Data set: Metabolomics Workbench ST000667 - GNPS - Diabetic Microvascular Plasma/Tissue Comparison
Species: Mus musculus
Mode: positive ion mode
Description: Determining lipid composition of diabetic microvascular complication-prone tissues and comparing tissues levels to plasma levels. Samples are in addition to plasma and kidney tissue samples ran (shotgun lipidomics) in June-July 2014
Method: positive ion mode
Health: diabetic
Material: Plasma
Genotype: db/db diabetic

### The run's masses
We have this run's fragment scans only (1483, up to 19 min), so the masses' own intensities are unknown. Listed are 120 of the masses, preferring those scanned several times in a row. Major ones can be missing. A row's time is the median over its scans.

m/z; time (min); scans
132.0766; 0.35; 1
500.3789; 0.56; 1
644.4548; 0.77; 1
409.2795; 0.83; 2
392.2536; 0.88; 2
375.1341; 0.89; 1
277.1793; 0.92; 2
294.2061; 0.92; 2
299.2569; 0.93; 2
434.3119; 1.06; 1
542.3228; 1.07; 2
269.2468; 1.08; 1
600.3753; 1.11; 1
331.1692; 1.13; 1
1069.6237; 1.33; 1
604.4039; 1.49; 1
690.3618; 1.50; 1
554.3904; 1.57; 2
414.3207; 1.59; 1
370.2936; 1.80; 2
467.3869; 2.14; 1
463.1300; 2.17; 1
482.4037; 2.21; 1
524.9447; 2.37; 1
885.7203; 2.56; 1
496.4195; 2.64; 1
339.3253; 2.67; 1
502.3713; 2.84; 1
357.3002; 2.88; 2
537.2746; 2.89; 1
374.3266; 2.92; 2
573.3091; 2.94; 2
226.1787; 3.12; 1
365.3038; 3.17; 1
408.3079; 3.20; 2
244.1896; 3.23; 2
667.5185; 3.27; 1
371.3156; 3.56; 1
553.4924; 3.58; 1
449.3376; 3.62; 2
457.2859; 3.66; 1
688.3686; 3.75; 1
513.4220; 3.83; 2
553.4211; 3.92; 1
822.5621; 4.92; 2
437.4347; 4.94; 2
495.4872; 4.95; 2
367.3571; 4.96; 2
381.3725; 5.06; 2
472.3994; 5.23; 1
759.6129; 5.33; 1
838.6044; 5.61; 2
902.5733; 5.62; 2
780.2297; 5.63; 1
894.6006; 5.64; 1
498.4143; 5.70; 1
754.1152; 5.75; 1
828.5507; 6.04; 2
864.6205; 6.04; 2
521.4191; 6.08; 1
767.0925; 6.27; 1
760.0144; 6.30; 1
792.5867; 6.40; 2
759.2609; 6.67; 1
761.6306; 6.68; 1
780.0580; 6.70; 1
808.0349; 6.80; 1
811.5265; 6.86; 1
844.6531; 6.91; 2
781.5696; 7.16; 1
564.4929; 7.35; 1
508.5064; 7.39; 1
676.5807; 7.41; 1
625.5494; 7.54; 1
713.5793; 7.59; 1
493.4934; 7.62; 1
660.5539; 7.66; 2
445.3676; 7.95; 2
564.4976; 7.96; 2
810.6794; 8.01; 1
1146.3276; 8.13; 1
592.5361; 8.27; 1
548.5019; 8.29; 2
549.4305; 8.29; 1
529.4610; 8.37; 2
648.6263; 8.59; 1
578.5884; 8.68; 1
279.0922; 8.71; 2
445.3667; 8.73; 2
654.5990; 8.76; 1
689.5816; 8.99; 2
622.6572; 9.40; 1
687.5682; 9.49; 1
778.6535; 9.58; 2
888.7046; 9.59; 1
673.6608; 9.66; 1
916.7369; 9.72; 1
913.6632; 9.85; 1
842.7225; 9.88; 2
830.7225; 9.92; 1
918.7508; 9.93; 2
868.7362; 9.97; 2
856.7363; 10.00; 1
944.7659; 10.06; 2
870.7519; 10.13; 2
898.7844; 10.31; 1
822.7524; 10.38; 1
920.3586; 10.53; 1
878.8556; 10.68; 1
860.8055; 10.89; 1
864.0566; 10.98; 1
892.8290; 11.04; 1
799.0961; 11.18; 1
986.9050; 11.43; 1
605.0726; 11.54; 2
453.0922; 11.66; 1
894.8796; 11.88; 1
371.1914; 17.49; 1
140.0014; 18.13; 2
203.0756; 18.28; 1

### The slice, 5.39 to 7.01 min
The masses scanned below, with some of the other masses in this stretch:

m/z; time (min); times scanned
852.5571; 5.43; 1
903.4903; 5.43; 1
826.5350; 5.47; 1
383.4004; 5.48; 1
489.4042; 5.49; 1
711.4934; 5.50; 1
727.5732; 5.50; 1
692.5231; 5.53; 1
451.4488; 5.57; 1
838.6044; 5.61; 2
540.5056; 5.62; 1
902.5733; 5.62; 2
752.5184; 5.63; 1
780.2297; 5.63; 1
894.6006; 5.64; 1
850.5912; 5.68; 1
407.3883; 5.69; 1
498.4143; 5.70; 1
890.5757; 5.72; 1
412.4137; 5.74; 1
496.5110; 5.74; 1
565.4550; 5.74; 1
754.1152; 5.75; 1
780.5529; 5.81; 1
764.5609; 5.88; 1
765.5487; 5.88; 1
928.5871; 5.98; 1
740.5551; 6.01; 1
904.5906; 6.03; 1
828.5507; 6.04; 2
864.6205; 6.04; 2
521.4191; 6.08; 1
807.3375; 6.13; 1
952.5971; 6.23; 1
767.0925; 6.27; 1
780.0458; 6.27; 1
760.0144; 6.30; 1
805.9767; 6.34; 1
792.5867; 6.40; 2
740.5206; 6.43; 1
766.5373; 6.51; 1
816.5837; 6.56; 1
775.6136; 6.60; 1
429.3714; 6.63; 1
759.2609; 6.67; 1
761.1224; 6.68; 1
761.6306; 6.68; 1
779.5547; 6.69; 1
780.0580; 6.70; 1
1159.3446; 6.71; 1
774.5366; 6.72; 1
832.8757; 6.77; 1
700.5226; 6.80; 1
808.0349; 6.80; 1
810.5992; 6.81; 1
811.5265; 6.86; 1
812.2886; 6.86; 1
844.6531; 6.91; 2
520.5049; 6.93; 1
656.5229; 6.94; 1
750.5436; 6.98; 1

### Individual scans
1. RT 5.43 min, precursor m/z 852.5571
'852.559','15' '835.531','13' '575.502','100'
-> Likely formula C43H79O13P ([M+NH4]+, ion C43H83NO13P+). (p = 0.97). Class: Glycerophospholipids.
Fragment ions: 575.502 C37H67O4+; 835.531 C43H80O13P+ loss of NH3; 852.559 C43H83NO13P+ (precursor)

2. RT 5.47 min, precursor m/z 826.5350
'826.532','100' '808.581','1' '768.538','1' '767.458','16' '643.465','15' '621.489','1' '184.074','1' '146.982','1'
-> Likely formula C46H78NO8P ([M+Na]+, ion C46H78NNaO8P+). (p = 0.99). Class: Glycerophospholipids.
Fragment ions: 767.458 C43H69NaO8P+ loss of C3H9N; 826.532 C46H78NNaO8P+ (precursor)

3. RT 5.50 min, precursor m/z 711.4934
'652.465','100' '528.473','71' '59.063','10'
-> Best ion formula, uncertain: C42H67N2O7+. Another ion of the same compound would help confirm this.

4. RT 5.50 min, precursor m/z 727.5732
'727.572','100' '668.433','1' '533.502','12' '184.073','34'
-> Lipid: SM 36:3;O2 (C41H79N2O6P, [M+H]+). Sum composition; the individual chains are not resolved.
Fragment ions: 184.073 C5H15NO4P+; 533.502 C34H65N2O2+; 727.572 C41H80N2O6P+ (precursor)

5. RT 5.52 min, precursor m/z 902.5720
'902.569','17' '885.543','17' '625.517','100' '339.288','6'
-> Likely formula C47H81O13P ([M+NH4]+, ion C47H85NO13P+). (p = 1.00). Class: Glycerophospholipids.
Fragment ions: 339.288 C21H39O3+; 902.569 C47H85NO13P+ (precursor)

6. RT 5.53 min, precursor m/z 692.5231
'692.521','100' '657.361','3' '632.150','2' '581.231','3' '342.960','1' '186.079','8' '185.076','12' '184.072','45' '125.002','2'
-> Fragments are those of a phosphatidylcholine. Mass fits PC 29:0, C37H74NO8P, as [M+H]+.

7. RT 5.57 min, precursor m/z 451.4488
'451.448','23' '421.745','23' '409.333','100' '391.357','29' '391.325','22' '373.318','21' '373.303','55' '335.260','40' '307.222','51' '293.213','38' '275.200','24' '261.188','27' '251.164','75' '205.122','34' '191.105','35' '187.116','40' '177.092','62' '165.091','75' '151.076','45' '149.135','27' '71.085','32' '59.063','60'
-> Small ions: 151.076 C9H11O2+, 71.085 C5H11+.

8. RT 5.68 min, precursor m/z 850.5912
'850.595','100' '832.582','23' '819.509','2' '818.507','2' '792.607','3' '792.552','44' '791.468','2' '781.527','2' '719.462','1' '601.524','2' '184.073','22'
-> Probably PC 40:6;O, C48H84NO9P, as [M+H]+. (p = 0.78).
Fragment ions: 184.073 C5H15NO4P+; 792.552 C45H79NO8P+ loss of C3H6O; 832.582 C48H83NO8P+ loss of H2O; 850.595 C48H85NO9P+ (precursor)

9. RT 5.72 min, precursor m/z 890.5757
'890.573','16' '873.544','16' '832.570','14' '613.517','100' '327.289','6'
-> [M+NH4]+ of PI 37:4, C46H81O13P (rule-based lipid annotation).
Fragment ions: 327.289 C20H39O3+; 613.517 C40H69O4+; 832.570 C44H83NO11P+ loss of C2H2O2; 873.544 C46H82O13P+ loss of NH3; 890.573 C46H85NO13P+ (precursor)

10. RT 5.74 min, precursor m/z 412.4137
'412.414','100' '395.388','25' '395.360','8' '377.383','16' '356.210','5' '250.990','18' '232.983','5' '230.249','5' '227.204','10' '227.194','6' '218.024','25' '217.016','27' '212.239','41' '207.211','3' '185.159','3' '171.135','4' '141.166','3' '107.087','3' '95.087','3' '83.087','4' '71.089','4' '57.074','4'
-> Composition C26H54NO2+; not identified further.

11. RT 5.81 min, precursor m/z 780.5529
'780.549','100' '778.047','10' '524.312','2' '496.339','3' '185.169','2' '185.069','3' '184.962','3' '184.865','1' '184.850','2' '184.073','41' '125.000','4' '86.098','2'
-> Lipid: PC 36:5 (C44H78NO8P, [M+H]+).
Fragment ions: 125.000 C2H6O4P+; 184.073 C5H15NO4P+; 496.339 C24H51NO7P+; 780.549 C44H79NO8P+ (precursor)

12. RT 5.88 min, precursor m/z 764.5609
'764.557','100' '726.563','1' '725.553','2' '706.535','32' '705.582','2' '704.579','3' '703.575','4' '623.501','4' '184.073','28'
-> [M+H]+ of PC O-36:6, C44H78NO7P (rule-based lipid annotation). Only the total of carbons and double bonds is known.
Fragment ions: 184.073 C5H15NO4P+; 764.557 C44H79NO7P+ (precursor)

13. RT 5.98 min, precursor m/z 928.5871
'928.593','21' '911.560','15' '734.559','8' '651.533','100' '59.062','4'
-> phosphatidylinositol; PI 40:6; C49H83O13P; [M+NH4]+.
Fragment ions: 734.559 C43H76NO8+; 911.560 C49H84O13P+ loss of NH3; 928.593 C49H87NO13P+ (precursor)

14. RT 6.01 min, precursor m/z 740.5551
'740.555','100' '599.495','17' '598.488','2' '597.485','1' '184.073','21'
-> [M+H]+ of PC O-34:4, C42H78NO7P (rule-based lipid annotation).
Fragment ions: 184.073 C5H15NO4P+; 740.555 C42H79NO7P+ (precursor)

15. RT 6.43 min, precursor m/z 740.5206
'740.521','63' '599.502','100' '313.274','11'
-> Composition C41H75NO8P+; not identified further. (p = 1.00). Class: Glycerophospholipids.
Fragment ions: 313.274 C19H37O3+; 599.502 C39H67O4+; 740.521 C41H75NO8P+ (precursor)

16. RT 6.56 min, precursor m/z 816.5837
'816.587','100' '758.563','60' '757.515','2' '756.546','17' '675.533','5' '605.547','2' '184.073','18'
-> Likely formula C48H82NO7P ([M+H]+, ion C48H83NO7P+). (p = 0.91). Class: Glycerophospholipids.
Fragment ions: 184.073 C5H15NO4P+; 605.547 C39H73O4+; 756.546 C46H77O6P+•; 758.563 C46H79O6P+•; 816.587 C48H83NO7P+ (precursor)

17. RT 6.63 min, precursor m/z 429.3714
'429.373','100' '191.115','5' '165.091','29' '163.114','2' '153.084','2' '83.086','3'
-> Composition C29H49O2+; not identified further. (p = 0.94).
Fragment ions: 83.086 C6H11+; 165.091 C10H13O2+; 429.373 C29H49O2+ (precursor)

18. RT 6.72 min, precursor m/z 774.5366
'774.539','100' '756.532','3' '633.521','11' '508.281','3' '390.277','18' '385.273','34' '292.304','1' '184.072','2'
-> Composition C45H77NO7P+; not identified further. (p = 1.00). Class: Glycerophospholipids.
Fragment ions: 184.072 C5H15NO4P+; 508.281 C27H43NO6P+; 756.532 C45H75NO6P+ loss of H2O; 774.539 C45H77NO7P+ (precursor)

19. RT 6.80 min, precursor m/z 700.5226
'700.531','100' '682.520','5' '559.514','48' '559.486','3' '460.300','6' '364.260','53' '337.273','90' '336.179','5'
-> Composition C39H75NO7P+; not identified further. (p = 1.00). Class: Glycerophospholipids.
Fragment ions: 337.273 C21H37O3+; 364.260 C18H39NO4P+; 682.520 C39H73NO6P+ loss of H2O; 700.531 C39H75NO7P+ (precursor)

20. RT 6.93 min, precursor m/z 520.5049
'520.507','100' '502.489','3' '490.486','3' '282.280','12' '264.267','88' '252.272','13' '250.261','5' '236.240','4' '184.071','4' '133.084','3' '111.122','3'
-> Cer 18:1;O2/16:0, C34H67NO3, [M+H-H2O]+; ceramide by its class-specific fragments.
Fragment ions: 282.280 C18H36NO+; 520.507 C34H66NO2+ (precursor)

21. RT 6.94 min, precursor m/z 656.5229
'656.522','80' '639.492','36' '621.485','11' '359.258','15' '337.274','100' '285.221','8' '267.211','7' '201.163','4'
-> Lipid: DG 18:2_20:5 (C41H66O5, [M+NH4]+).
Fragment ions: 201.163 C15H21+; 267.211 C20H27+; 285.221 C20H29O+; 337.274 C21H37O3+; 359.258 C23H35O3+; 621.485 C41H65O4+ loss of H2O + NH3; 656.522 C41H70NO5+ (precursor)

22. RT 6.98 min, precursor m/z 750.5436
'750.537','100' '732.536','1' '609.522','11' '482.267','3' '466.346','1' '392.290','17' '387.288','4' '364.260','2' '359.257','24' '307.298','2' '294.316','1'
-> C43H76NO7P, [M+H]+: PE O-38:6 or an isomer (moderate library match). Only the total of carbons and double bonds is known. Compound class: ether phosphatidylethanolamine.
Fragment ions: 294.316 C20H40N+; 359.257 C23H35O3+; 364.260 C18H39NO4P+; 387.288 C25H39O3+; 482.267 C25H41NO6P+; 750.537 C43H77NO7P+ (precursor)

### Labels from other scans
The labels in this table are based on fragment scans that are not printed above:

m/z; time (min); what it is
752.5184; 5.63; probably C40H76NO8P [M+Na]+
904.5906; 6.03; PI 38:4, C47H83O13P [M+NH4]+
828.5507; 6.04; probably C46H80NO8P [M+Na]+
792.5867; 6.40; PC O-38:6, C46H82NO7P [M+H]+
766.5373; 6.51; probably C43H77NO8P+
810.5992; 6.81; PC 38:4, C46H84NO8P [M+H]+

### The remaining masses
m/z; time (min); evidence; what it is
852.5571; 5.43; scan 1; probably C43H79O13P [M+NH4]+
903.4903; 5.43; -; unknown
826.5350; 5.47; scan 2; probably C46H78NO8P [M+Na]+
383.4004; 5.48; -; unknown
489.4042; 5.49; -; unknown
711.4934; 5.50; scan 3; tentatively C42H67N2O7+
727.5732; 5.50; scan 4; SM 36:3;O2, C41H79N2O6P [M+H]+
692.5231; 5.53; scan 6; PC 29:0, C37H74NO8P [M+H]+
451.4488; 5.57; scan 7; unknown
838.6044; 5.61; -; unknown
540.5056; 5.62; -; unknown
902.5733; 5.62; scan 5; probably C47H81O13P [M+NH4]+
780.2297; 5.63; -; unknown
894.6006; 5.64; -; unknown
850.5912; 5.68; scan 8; likely PC 40:6;O, C48H84NO9P [M+H]+
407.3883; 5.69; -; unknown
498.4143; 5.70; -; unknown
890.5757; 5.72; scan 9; PI 37:4, C46H81O13P [M+NH4]+
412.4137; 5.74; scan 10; probably C26H54NO2+
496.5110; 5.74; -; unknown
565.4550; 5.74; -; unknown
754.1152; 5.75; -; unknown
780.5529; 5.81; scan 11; PC 36:5, C44H78NO8P [M+H]+
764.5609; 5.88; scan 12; PC O-36:6, C44H78NO7P [M+H]+
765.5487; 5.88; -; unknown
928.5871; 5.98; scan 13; PI 40:6, C49H83O13P [M+NH4]+
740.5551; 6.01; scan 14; PC O-34:4, C42H78NO7P [M+H]+
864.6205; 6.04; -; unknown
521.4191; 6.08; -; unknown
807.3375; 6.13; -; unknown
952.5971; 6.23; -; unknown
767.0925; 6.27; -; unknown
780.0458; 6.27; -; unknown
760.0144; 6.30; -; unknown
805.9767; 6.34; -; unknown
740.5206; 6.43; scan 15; C41H75NO8P+
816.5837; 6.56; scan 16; probably C48H82NO7P [M+H]+
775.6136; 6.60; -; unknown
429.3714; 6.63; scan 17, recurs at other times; C29H49O2+ (perhaps background, or a peak's tail)
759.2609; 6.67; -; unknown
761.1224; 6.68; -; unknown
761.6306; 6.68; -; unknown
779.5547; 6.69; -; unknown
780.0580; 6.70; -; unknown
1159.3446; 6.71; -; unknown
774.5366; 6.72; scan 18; C45H77NO7P+
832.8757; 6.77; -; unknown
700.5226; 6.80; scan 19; C39H75NO7P+
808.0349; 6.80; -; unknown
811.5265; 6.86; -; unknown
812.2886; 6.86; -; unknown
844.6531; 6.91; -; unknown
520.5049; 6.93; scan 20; Cer 18:1;O2/16:0, C34H67NO3 [M+H-H2O]+
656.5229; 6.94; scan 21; DG 18:2_20:5, C41H66O5 [M+NH4]+
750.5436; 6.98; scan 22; tentatively PE O-38:6 or an isomer, C43H76NO7P [M+H]+